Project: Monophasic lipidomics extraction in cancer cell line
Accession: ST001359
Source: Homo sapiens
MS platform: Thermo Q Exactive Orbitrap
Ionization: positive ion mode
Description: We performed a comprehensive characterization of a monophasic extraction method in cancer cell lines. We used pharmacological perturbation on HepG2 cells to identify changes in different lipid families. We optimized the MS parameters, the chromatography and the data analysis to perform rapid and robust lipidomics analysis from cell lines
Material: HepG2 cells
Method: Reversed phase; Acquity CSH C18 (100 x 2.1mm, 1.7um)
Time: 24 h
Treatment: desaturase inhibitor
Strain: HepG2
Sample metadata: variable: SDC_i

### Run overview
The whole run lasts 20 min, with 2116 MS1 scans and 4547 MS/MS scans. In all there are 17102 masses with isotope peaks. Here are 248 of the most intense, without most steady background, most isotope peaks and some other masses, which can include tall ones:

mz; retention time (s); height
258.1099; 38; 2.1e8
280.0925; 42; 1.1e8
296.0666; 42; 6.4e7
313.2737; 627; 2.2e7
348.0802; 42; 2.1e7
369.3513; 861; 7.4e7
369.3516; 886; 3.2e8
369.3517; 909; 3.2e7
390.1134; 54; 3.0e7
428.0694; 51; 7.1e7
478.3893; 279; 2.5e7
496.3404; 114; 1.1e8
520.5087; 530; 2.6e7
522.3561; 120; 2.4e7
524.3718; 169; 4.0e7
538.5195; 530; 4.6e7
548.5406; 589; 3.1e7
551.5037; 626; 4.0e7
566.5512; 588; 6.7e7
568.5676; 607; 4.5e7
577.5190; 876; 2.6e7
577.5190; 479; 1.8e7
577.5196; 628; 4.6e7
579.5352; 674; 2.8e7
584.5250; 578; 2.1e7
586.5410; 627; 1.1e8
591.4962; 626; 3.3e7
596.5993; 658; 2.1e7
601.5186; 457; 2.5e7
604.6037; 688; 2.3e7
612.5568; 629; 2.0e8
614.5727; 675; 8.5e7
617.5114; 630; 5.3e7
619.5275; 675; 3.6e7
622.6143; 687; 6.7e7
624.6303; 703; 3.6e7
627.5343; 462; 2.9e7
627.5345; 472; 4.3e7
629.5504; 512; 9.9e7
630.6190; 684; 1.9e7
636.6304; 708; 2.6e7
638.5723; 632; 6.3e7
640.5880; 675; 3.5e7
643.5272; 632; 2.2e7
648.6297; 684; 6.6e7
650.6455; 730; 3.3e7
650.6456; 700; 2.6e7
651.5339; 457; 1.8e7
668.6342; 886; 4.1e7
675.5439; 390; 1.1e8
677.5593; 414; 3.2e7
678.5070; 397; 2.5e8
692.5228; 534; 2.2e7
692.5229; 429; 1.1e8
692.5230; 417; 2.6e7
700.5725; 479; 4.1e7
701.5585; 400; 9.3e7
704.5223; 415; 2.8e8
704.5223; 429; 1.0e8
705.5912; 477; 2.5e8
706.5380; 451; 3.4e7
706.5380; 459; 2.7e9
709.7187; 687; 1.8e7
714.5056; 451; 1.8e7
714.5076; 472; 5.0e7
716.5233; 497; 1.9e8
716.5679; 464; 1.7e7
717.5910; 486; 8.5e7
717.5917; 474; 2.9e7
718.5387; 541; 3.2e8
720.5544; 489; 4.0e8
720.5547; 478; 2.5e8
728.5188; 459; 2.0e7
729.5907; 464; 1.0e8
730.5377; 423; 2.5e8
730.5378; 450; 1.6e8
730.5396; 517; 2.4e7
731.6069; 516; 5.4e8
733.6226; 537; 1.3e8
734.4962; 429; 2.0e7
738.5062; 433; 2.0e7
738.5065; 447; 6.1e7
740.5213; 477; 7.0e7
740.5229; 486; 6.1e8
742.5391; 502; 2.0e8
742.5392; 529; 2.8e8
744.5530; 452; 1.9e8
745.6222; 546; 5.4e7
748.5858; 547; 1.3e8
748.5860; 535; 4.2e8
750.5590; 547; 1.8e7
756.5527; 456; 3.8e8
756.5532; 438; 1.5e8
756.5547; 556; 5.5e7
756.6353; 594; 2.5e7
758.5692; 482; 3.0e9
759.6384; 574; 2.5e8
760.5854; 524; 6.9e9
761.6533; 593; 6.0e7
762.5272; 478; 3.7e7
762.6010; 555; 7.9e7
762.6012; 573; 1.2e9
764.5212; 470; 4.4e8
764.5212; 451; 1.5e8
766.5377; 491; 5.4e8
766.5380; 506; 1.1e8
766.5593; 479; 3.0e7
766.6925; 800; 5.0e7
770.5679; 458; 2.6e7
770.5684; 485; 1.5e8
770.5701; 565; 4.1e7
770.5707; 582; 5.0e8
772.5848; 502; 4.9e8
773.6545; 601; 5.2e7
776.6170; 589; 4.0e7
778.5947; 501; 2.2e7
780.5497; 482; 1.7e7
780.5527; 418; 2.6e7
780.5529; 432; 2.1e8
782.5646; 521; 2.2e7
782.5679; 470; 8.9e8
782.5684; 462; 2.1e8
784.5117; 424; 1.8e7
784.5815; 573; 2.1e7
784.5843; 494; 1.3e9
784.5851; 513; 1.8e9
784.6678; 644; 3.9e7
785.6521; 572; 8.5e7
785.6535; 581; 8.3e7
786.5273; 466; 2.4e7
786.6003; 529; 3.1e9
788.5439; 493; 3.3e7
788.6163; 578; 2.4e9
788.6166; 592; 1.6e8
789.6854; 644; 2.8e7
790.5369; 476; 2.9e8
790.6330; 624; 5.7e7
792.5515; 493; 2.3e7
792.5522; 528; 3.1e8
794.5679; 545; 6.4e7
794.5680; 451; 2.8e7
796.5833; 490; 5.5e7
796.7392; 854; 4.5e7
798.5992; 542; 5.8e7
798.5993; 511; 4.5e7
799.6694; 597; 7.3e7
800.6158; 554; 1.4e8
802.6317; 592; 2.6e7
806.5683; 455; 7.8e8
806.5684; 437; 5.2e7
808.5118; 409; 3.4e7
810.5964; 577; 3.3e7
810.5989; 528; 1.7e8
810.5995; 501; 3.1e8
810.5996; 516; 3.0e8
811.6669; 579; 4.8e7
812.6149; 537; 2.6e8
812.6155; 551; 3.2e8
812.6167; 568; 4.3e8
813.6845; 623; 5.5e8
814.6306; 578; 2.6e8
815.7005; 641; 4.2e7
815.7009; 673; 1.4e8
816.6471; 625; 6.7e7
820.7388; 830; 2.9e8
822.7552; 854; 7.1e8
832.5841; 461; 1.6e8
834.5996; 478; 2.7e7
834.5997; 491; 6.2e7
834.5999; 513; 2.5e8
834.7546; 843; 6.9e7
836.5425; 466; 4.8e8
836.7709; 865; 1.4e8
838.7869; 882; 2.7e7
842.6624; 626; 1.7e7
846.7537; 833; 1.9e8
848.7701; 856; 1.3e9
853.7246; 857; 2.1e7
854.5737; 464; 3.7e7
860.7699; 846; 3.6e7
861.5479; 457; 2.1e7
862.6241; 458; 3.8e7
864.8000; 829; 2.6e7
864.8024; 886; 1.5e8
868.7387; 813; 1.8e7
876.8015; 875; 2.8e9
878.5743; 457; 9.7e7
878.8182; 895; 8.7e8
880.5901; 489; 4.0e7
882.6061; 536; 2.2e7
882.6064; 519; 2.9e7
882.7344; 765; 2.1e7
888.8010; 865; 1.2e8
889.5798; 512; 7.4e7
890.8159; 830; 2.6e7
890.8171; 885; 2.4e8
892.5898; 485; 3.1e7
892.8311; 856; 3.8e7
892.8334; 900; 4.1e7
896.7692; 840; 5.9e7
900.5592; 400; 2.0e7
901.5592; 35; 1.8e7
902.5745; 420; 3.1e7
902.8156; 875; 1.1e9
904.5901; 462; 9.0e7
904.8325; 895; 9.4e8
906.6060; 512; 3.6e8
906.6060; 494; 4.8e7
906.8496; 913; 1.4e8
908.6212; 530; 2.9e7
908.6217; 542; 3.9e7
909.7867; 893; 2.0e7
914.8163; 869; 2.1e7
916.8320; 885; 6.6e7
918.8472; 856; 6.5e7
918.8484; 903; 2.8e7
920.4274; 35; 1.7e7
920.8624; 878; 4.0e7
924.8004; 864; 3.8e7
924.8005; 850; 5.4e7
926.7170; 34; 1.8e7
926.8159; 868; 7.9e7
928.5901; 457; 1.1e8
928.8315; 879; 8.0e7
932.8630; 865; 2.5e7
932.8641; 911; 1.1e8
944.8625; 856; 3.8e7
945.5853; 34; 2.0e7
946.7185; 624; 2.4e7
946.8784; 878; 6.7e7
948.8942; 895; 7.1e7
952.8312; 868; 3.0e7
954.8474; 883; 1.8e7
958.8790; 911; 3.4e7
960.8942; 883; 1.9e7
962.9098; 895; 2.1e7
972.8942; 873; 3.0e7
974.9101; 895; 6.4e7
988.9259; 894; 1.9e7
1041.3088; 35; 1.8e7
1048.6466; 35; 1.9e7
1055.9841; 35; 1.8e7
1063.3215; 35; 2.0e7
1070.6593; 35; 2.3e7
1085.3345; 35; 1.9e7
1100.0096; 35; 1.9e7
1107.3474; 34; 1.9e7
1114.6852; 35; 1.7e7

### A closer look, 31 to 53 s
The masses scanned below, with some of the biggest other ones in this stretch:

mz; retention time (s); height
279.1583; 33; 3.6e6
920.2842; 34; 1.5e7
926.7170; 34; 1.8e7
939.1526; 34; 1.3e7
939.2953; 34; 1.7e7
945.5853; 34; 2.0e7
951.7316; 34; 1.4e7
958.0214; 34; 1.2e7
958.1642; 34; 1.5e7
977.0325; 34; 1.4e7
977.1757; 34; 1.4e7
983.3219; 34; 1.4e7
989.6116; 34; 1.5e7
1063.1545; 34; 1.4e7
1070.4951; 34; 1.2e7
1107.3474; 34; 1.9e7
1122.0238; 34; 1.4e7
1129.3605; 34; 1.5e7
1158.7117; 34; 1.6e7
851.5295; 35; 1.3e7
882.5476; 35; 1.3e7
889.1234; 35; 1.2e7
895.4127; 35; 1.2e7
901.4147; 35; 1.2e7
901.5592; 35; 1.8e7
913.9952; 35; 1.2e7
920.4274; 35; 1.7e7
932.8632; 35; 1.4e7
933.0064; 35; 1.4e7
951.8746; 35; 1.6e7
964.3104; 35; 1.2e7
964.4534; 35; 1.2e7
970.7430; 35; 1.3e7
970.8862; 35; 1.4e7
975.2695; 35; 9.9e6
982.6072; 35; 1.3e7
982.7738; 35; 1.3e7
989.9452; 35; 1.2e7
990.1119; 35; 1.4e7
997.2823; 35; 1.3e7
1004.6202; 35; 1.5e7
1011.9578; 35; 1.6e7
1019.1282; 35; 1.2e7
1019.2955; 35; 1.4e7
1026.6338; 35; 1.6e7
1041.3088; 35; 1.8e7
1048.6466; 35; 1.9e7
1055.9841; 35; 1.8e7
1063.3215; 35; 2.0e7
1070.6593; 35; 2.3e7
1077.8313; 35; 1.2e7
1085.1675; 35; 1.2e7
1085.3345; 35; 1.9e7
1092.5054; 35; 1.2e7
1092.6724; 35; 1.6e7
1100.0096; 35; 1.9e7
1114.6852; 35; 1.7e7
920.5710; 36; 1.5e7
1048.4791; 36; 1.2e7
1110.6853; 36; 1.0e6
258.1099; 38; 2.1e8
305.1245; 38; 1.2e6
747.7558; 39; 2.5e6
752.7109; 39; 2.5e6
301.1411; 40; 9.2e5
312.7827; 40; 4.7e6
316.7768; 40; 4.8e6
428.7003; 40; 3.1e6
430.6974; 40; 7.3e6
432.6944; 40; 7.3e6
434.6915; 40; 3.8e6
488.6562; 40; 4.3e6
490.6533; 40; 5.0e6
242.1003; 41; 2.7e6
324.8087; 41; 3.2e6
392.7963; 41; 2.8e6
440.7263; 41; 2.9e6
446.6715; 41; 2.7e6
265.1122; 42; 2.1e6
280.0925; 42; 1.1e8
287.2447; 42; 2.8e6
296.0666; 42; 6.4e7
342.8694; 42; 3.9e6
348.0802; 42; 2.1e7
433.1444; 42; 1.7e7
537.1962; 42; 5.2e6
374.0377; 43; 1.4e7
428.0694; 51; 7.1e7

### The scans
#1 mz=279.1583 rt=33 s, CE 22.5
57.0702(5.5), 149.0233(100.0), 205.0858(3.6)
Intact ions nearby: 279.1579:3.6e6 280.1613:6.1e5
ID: [M+H]+ of C16H22O4; probably Dibutyl phthalate, CCCCOC(=O)c1ccccc1C(=O)OCCCC or a near isomer. Confidence 0.80.
Peaks: m/z 149.0233 C8H5O3+; m/z 57.0702 C4H9+

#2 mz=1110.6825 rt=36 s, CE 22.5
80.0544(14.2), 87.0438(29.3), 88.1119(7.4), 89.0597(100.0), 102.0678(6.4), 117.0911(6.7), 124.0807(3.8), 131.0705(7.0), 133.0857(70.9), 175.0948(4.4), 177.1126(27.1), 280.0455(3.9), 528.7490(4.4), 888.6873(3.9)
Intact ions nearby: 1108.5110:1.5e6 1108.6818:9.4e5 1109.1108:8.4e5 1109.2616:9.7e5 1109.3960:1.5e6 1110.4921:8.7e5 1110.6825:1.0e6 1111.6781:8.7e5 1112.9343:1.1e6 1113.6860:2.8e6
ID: By mass alone: 131.0705 C6H11O3+, 117.0911 C6H13O2+, 89.0597 C4H9O2+, 88.1119 C5H14N+, 87.0438 C4H7O2+. No confident formula. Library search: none.

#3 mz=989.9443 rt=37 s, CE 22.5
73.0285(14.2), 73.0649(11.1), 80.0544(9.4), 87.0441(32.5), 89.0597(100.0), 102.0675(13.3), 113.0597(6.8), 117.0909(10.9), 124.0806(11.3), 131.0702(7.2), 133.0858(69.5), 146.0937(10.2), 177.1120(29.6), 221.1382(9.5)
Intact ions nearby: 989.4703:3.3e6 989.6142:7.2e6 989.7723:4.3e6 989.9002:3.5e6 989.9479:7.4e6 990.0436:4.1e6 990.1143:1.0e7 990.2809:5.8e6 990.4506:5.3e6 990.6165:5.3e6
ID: By mass alone: 89.0597 C4H9O2+, 87.0441 C4H7O2+, 73.0649 C4H9O+, 73.0285 C3H5O2+. No confident formula. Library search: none. The spectrum may be mixed.

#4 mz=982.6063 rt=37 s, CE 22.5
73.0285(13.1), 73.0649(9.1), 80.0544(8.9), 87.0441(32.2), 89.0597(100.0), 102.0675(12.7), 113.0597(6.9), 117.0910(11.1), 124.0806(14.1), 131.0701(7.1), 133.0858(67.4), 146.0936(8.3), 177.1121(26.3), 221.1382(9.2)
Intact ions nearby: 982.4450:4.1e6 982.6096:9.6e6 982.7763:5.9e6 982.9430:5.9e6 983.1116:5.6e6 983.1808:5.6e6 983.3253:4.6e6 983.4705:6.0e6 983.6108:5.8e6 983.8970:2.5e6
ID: Likely multiply charged ion. This ion alone may not settle the call. Confidence 0.90. The spectrum may be mixed.

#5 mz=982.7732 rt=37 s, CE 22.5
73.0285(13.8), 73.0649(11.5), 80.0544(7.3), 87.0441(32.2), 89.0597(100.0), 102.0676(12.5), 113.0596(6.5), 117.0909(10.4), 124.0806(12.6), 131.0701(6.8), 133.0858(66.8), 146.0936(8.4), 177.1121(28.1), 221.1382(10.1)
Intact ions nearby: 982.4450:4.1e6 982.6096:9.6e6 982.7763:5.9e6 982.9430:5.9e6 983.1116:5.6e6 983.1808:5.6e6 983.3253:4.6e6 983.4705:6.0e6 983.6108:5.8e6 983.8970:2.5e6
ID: By mass alone: 89.0597 C4H9O2+, 87.0441 C4H7O2+, 73.0285 C3H5O2+. No confident formula. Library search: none. The spectrum may be mixed.

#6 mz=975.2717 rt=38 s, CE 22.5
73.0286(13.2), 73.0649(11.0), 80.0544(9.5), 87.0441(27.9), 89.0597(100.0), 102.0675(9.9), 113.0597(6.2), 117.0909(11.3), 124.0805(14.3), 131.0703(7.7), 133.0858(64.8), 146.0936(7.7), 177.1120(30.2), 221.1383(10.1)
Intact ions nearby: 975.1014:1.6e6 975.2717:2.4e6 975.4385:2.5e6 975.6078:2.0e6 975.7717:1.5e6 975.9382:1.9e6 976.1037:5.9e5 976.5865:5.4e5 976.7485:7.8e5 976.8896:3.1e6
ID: Likely multiply charged ion. This ion alone may not settle the call. Confidence 0.90. The spectrum may be mixed.

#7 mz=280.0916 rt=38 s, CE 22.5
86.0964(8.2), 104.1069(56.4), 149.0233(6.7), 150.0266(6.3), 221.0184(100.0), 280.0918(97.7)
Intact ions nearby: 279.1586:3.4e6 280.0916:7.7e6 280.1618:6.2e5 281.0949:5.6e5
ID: [M+Na]+ of C8H20NO6P: Glycero-3-phosphocholine, C[N+](C)(C)CCOP(=O)([O-])OCC(O)CO. Confidence 0.98.
Peaks: m/z 280.0918 precursor; m/z 221.0184 C5H11NaO6P+ (C3H9N lost); m/z 104.1069 C5H14NO+ choline; m/z 86.0964 C5H12N+
Candidates for C8H20NO6P [M+Na]+, with the chance of each: Glycero-3-phosphocholine, C[N+](C)(C)CCOP(=O)([O-])OCC(O)CO (98%); something else (2%)

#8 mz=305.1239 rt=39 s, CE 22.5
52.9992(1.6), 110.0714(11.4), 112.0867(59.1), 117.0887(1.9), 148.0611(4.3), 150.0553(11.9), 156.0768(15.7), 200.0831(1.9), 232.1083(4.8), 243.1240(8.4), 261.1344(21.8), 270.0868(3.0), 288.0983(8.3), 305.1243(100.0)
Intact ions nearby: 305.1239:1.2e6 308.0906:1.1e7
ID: Likely formula C14H16N4O4 ([M+H]+, ion C14H17N4O4+). Confidence 0.80.
Peaks: m/z 305.1243 precursor; m/z 288.0983 C14H14N3O4+ (NH3 lost); m/z 270.0868 C14H12N3O3+ (H2O + NH3 lost); m/z 261.1344 C13H17N4O2+ (CO2 lost); m/z 243.1240 C13H15N4O+ (CH2O3 lost); m/z 232.1083 C12H14N3O2+ (C2H3NO2 lost); m/z 156.0768 C6H10N3O2+; m/z 150.0553 C8H8NO2+; m/z 148.0611 C5H10NO4+; m/z 112.0867 C5H10N3+; m/z 110.0714 C5H8N3+
Candidates for C14H16N4O4 [M+H]+, with the chance of each: Histamine-betaxanthin, O=C(O)C1=CC(=CC=NCCc2cnc[nH]2)CC(C(=O)O)N1 (28%); Cc1ncc(CO)c(C2NC(C(=O)O)Cc3[nH]cnc32)c1O (7%); Cc1ncc(CO)c(C=NC(Cc2cnc[nH]2)C(=O)O)c1O (6%); something else (59%)

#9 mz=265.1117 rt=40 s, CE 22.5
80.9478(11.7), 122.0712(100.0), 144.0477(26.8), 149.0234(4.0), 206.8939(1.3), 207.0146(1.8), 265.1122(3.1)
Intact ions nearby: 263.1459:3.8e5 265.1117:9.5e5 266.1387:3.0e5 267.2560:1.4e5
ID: The ion is C12H17N4OS+. Confidence 1.00.
Peaks: m/z 265.1122 precursor; m/z 144.0477 C6H10NOS+; m/z 122.0712 C6H8N3+

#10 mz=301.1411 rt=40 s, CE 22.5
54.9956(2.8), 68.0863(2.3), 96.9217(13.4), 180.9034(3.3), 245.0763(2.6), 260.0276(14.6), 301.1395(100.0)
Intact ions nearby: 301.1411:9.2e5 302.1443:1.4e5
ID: The ion is C16H22NaO4+. This ion alone may not settle the call.

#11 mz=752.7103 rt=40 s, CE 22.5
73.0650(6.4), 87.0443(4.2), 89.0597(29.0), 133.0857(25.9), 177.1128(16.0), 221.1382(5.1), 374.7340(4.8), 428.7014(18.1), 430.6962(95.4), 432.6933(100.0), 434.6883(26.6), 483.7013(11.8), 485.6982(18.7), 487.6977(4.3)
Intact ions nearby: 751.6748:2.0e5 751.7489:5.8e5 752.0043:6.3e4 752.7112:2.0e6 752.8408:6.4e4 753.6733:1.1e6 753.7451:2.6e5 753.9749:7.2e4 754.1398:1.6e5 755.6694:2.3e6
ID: By mass alone: 89.0597 C4H9O2+, 73.0650 C4H9O+. No confident formula. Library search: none.

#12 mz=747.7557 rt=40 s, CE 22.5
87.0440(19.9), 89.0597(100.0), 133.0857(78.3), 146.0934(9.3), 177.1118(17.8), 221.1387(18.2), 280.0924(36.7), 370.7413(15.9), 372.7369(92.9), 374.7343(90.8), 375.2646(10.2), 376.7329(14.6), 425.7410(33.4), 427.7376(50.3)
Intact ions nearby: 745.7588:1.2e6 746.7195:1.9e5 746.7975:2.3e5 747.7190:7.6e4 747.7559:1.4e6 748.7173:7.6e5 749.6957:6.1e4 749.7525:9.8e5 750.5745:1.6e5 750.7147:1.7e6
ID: By mass alone: 89.0597 C4H9O2+, 87.0440 C4H7O2+. No confident formula. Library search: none.

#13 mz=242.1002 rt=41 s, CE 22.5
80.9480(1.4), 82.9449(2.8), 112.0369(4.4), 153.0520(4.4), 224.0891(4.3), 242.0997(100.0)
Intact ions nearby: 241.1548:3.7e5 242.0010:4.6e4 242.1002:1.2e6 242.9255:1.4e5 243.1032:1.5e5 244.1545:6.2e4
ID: Tentatively pantothenic acid, CC(C)(CO)C(O)C(=O)NCCC(=O)O (C9H17NO5, [M+Na]+). Confidence 0.58.
Peaks: m/z 242.0997 precursor; m/z 224.0891 C9H15NNaO4+ (H2O lost); m/z 153.0520 C6H10NaO3+ (C3H7NO2 lost); m/z 112.0369 C3H7NNaO2+
Candidates for C9H17NO5 [M+Na]+, with the chance of each: pantothenic acid, CC(C)(CO)C(O)C(=O)NCCC(=O)O (58%); 3-[(2,4-dihydroxy-4-methylpentanoyl)amino]propanoic acid, CC(C)(O)CC(O)C(=O)NCCC(=O)O (3%); CC(C)(CO)C(O)C(=O)OCCC(N)=O (3%); something else (36%)

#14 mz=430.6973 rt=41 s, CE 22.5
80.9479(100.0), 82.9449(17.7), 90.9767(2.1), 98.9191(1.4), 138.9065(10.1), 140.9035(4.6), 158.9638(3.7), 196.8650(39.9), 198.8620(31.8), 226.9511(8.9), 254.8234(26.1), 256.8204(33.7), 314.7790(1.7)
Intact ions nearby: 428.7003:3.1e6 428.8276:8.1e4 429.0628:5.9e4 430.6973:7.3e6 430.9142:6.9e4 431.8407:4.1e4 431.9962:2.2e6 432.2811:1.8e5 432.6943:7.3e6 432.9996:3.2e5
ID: Likely inorganic or metal-containing ion. Confidence 0.80.

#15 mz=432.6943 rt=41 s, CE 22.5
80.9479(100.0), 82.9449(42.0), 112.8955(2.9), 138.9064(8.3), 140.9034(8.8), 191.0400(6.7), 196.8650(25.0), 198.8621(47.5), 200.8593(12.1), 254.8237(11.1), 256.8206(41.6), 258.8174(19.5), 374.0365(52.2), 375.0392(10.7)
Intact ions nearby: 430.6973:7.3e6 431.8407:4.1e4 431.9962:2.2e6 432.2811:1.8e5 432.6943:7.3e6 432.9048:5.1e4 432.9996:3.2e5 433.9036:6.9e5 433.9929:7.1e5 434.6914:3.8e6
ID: Likely inorganic or metal-containing ion. Confidence 0.80.

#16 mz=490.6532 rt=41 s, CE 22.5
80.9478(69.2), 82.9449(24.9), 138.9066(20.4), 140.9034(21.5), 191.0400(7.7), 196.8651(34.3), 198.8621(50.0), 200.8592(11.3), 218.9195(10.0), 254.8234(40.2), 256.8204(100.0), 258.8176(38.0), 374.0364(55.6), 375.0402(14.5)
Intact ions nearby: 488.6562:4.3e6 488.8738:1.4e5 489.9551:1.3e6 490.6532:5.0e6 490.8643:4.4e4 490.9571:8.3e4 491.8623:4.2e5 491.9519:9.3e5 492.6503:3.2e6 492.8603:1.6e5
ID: Likely inorganic or metal-containing ion. Confidence 0.80.

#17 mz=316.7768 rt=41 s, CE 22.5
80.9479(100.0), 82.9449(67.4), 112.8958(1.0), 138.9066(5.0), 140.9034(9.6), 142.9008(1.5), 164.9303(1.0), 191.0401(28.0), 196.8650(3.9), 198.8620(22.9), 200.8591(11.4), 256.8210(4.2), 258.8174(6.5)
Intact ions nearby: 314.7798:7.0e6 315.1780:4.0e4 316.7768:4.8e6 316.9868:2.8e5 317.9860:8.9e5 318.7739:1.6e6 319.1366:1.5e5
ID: Likely inorganic or metal-containing ion. Confidence 0.80.

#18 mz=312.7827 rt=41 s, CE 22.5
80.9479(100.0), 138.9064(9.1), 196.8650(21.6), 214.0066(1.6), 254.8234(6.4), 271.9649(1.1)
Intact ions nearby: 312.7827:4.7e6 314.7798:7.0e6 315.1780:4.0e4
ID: Likely inorganic or metal-containing ion. Confidence 0.80.

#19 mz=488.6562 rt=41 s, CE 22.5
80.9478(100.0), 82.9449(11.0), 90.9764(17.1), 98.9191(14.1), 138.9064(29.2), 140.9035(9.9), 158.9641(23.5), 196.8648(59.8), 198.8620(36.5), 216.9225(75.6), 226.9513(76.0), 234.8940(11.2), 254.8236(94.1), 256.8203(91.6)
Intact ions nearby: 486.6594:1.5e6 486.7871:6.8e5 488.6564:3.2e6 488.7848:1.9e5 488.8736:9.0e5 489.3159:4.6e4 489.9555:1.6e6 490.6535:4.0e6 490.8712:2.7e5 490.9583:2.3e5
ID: Likely inorganic or metal-containing ion. Confidence 0.80.

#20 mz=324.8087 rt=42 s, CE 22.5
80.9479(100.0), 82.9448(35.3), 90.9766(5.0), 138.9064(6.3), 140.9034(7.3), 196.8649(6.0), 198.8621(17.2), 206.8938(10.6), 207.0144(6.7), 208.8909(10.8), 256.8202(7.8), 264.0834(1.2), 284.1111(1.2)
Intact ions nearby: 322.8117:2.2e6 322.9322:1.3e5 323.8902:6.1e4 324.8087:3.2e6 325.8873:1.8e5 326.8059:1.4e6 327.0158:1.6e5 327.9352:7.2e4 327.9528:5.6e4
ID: Likely inorganic or metal-containing ion. Confidence 0.80.

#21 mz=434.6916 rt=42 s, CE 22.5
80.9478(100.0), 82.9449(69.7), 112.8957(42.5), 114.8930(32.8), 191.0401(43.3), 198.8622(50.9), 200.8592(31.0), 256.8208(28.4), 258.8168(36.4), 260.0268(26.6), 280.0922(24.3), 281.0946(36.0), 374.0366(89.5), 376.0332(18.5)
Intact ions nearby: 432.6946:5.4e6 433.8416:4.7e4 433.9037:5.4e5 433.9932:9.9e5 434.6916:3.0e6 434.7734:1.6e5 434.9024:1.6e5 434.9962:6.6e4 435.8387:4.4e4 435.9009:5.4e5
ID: Likely inorganic or metal-containing ion. This scan alone may not settle the call. Confidence 0.76.

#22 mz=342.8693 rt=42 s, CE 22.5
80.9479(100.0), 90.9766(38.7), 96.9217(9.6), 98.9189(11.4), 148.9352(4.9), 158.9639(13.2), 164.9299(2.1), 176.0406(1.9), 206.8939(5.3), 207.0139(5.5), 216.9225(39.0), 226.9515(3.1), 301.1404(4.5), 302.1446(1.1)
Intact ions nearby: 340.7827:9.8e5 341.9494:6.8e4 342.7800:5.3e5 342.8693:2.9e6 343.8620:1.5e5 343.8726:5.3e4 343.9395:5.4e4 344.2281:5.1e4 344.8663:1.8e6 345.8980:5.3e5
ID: Likely inorganic or metal-containing ion. Confidence 0.80.

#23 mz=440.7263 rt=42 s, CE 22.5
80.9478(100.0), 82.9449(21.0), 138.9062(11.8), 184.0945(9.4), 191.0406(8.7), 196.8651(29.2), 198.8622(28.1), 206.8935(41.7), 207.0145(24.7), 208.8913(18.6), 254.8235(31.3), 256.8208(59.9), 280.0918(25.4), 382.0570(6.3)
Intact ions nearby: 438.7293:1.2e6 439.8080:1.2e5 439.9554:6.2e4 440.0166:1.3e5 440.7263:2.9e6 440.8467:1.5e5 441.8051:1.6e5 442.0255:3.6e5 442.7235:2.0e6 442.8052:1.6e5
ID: Likely inorganic or metal-containing ion. Confidence 0.80.

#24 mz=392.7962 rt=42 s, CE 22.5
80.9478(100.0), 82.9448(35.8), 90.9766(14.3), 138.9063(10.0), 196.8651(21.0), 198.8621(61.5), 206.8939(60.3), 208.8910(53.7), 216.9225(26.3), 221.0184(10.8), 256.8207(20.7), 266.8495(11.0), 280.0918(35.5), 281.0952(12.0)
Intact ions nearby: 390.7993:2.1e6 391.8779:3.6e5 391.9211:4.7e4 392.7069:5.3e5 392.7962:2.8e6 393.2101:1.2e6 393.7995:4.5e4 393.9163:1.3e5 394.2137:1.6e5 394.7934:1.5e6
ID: Likely inorganic or metal-containing ion. Confidence 0.80.

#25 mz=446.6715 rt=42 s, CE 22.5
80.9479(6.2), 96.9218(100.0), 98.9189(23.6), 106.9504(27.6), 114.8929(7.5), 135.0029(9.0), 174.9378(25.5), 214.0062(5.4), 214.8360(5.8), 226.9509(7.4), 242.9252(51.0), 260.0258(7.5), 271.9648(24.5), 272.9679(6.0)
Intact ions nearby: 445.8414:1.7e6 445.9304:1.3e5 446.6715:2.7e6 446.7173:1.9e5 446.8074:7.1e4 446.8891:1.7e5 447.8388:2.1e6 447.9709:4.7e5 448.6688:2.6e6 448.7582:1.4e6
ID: Likely inorganic or metal-containing ion. Confidence 0.80.

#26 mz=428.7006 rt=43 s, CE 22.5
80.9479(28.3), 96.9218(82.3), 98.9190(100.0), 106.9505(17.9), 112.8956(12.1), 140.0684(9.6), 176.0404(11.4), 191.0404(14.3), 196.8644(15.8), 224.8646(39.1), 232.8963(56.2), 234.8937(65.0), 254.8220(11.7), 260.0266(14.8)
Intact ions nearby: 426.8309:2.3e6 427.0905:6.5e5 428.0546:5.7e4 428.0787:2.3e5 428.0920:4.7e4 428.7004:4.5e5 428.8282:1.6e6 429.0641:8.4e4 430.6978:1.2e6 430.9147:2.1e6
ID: Likely inorganic or metal-containing ion. Confidence 0.80. The spectrum may be mixed.

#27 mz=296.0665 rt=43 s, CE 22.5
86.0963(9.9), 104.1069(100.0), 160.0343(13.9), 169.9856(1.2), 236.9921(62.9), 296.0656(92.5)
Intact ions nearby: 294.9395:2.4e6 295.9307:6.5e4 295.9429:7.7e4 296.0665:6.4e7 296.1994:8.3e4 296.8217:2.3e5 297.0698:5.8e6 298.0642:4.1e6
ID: Elutes with scan 7, and the two masses fit one molecule, C8H20NO6P, as [M+Na]+ there and [M+K]+ here. [M+K]+ of C8H20NO6P, probably Glycero-3-phosphocholine, C[N+](C)(C)CCOP(=O)([O-])OCC(O)CO. Confidence 0.86.
Peaks: m/z 296.0656 precursor; m/z 236.9921 C5H11KO6P+ (C3H9N lost); m/z 104.1069 C5H14NO+ choline; m/z 86.0963 C5H12N+
Candidates for C8H20NO6P [M+K]+, with the chance of each: Glycero-3-phosphocholine, C[N+](C)(C)CCOP(=O)([O-])OCC(O)CO (86%); something else (14%)

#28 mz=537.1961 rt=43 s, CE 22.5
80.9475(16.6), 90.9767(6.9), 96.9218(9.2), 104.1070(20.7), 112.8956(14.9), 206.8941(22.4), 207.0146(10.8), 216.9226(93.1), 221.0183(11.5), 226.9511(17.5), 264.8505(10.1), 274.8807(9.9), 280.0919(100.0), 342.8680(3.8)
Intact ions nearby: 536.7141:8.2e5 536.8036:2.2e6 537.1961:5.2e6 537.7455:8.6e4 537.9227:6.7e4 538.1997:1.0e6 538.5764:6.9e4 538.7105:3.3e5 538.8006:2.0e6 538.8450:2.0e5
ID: Appears at about the same time as scan 7, and the two masses fit one molecule, C8H20NO6P, as [M+Na]+ there and [2M+Na]+ here. [2M+Na]+ of C8H20NO6P: Glycero-3-phosphocholine, C[N+](C)(C)CCOP(=O)([O-])OCC(O)CO. This ion alone may not settle the call. Confidence 0.90.
Peaks: m/z 280.0919 C8H20NNaO6P+; m/z 226.9511 C4H5O7P2+; m/z 104.1070 C5H14NO+ choline

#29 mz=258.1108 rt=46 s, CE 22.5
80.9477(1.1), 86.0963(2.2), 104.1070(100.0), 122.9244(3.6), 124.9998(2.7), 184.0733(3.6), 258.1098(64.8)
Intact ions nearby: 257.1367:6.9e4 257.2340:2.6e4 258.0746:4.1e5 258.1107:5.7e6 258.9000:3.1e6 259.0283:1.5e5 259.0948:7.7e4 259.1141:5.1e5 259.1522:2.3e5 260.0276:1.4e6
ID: By mass alone: 104.1070 C5H14NO+. Candidate ion formulas, none certain: C8H21NO6P+, score 0.56; C10H21KNO4+, score 0.10. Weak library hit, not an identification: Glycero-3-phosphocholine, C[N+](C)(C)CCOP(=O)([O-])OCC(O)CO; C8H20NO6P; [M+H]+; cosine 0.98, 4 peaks.

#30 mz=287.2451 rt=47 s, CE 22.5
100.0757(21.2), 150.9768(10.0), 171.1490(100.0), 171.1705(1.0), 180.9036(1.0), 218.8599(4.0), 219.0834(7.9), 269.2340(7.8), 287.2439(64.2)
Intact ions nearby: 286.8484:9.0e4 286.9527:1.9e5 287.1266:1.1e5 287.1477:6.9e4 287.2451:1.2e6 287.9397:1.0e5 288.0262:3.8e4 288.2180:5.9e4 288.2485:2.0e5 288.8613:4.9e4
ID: [M+H]+ of C14H30N4O2, probably N1,N12-Diacetylspermine, CC(=O)NCCCNCCCCNCCCNC(C)=O. Confidence 0.70. Likely class: Carboximidic acids and derivatives.
Peaks: m/z 287.2439 precursor; m/z 269.2340 C14H29N4O+ (H2O lost); m/z 171.1490 C9H19N2O+; m/z 100.0757 C5H10NO+
Candidates for C14H30N4O2 [M+H]+, with the chance of each: N1,N12-Diacetylspermine, CC(=O)NCCCNCCCCNCCCNC(C)=O (70%); something else (30%)

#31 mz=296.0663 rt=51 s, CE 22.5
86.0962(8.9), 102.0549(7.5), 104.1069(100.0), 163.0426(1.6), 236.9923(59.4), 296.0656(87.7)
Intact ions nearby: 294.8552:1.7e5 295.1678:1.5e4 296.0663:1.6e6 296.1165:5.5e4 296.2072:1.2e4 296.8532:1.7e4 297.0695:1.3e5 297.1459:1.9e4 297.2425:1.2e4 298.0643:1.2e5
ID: This mass peaks at the same time as that of scan 7, and together they fit one molecule, C8H20NO6P, as [M+Na]+ there and [M+K]+ here. [M+K]+ of C8H20NO6P, probably Glycero-3-phosphocholine, C[N+](C)(C)CCOP(=O)([O-])OCC(O)CO. Confidence 0.87.
Peaks: m/z 296.0656 precursor; m/z 236.9923 C5H11KO6P+ (C3H9N lost); m/z 104.1069 C5H14NO+ choline; m/z 102.0549 C4H8NO2+; m/z 86.0962 C5H12N+
Candidates for C8H20NO6P [M+K]+, with the chance of each: Glycero-3-phosphocholine, C[N+](C)(C)CCOP(=O)([O-])OCC(O)CO (87%); something else (13%)

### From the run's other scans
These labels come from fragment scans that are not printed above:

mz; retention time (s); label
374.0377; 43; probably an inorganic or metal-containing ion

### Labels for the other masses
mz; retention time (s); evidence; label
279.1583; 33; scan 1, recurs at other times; likely Dibutyl phthalate or an isomer, C16H22O4 [M+H]+, usually a lab contaminant (perhaps background, or a peak's tail)
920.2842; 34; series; likely a PEG-type polymer or detergent, one of a series with steps of C2H4O
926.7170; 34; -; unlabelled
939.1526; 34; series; likely a PEG-type polymer or detergent, one of a series with steps of C2H4O
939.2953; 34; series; likely a PEG-type polymer or detergent, one of a series with steps of C2H4O
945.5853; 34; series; likely a PEG-type polymer or detergent, one of a series with steps of C2H4O
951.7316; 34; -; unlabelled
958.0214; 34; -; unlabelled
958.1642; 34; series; likely a PEG-type polymer or detergent, one of a series with steps of C2H4O
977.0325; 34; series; likely a PEG-type polymer or detergent, one of a series with steps of C2H4O
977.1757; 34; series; likely a PEG-type polymer or detergent, one of a series with steps of C2H4O
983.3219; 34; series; likely a PEG-type polymer or detergent, one of a series with steps of C2H4O
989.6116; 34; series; likely a PEG-type polymer or detergent, one of a series with steps of C2H4O
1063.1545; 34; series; likely a PEG-type polymer or detergent, one of a series with steps of C2H4O
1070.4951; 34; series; likely a PEG-type polymer or detergent, one of a series with steps of C2H4O
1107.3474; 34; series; likely a PEG-type polymer or detergent, one of a series with steps of C2H4O
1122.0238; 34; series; likely a PEG-type polymer or detergent, one of a series with steps of C2H4O
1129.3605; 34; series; likely a PEG-type polymer or detergent, one of a series with steps of C2H4O
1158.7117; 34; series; likely a PEG-type polymer or detergent, one of a series with steps of C2H4O
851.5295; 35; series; likely a PEG-type polymer or detergent, one of a series with steps of C2H4O
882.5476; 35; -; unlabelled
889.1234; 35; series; likely a PEG-type polymer or detergent, one of a series with steps of C2H4O
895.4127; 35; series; likely a PEG-type polymer or detergent, one of a series with steps of C2H4O
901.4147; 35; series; likely a PEG-type polymer or detergent, one of a series with steps of C2H4O
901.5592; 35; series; likely a PEG-type polymer or detergent, one of a series with steps of C2H4O
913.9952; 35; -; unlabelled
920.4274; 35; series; likely a PEG-type polymer or detergent, one of a series with steps of C2H4O
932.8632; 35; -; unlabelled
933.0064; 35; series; likely a PEG-type polymer or detergent, one of a series with steps of C2H4O
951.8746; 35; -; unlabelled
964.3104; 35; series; likely a PEG-type polymer or detergent, one of a series with steps of C2H4O
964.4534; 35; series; likely a PEG-type polymer or detergent, one of a series with steps of C2H4O
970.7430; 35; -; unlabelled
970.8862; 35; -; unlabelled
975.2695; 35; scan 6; probably a multiply charged ion, in a PEG-type series, so probably a contaminant
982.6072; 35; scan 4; probably a multiply charged ion, in a PEG-type series, so probably a contaminant
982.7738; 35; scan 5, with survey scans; probably an isotope peak of 982.4419
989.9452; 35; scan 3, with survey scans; probably an isotope peak of 989.6116
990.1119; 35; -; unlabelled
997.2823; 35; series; likely a PEG-type polymer or detergent, one of a series with steps of C2H4O
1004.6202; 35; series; likely a PEG-type polymer or detergent, one of a series with steps of C2H4O
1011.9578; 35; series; likely a PEG-type polymer or detergent, one of a series with steps of C2H4O
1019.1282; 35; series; likely a PEG-type polymer or detergent, one of a series with steps of C2H4O
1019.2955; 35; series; likely a PEG-type polymer or detergent, one of a series with steps of C2H4O
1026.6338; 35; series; likely a PEG-type polymer or detergent, one of a series with steps of C2H4O
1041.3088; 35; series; likely a PEG-type polymer or detergent, one of a series with steps of C2H4O
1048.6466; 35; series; likely a PEG-type polymer or detergent, one of a series with steps of C2H4O
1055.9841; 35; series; likely a PEG-type polymer or detergent, one of a series with steps of C2H4O
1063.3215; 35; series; likely a PEG-type polymer or detergent, one of a series with steps of C2H4O
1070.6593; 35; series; likely a PEG-type polymer or detergent, one of a series with steps of C2H4O
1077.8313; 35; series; likely a PEG-type polymer or detergent, one of a series with steps of C2H4O
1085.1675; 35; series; likely a PEG-type polymer or detergent, one of a series with steps of C2H4O
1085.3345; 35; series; likely a PEG-type polymer or detergent, one of a series with steps of C2H4O
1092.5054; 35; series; likely a PEG-type polymer or detergent, one of a series with steps of C2H4O
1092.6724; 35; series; likely a PEG-type polymer or detergent, one of a series with steps of C2H4O
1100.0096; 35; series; likely a PEG-type polymer or detergent, one of a series with steps of C2H4O
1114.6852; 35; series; likely a PEG-type polymer or detergent, one of a series with steps of C2H4O
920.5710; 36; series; likely a PEG-type polymer or detergent, one of a series with steps of C2H4O
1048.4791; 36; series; likely a PEG-type polymer or detergent, one of a series with steps of C2H4O
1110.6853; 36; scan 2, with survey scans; probably an isotope peak of 1109.6809
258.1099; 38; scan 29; unlabelled
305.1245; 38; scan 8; probably C14H16N4O4 [M+H]+
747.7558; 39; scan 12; unlabelled
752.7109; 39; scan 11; unlabelled
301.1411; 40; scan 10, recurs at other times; probably C16H22NaO4+ (perhaps background, or a peak's tail)
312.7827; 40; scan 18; probably an inorganic or metal-containing ion
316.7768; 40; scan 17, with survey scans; probably an isotope peak of 314.7798
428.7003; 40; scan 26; probably an inorganic or metal-containing ion
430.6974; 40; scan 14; probably an inorganic or metal-containing ion
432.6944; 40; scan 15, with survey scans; probably an isotope peak of 430.6974
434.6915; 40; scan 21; probably an inorganic or metal-containing ion
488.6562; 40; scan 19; probably an inorganic or metal-containing ion
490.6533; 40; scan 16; probably an inorganic or metal-containing ion
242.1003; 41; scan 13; tentatively pantothenic acid, C9H17NO5 [M+Na]+
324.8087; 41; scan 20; probably an inorganic or metal-containing ion
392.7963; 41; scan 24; probably an inorganic or metal-containing ion
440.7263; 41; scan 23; probably an inorganic or metal-containing ion
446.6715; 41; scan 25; probably an inorganic or metal-containing ion
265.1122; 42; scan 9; C12H17N4OS+
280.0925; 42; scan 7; Glycero-3-phosphocholine, C8H20NO6P [M+Na]+
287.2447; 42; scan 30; likely N1,N12-Diacetylspermine, C14H30N4O2 [M+H]+
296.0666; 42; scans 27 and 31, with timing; probably [M+K]+ of the molecule that gives 280.0925 (Glycero-3-phosphocholine)
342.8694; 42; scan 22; probably an inorganic or metal-containing ion
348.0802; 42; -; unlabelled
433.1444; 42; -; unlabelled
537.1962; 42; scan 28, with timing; probably [2M+Na]+ of the molecule that gives 280.0925 (Glycero-3-phosphocholine)
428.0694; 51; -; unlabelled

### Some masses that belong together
- At 42 s, 3 masses probably come from one molecule, Glycero-3-phosphocholine (C8H20NO6P): 280.0925 [M+Na]+, 296.0666 [M+K]+ and 537.1962 [2M+Na]+.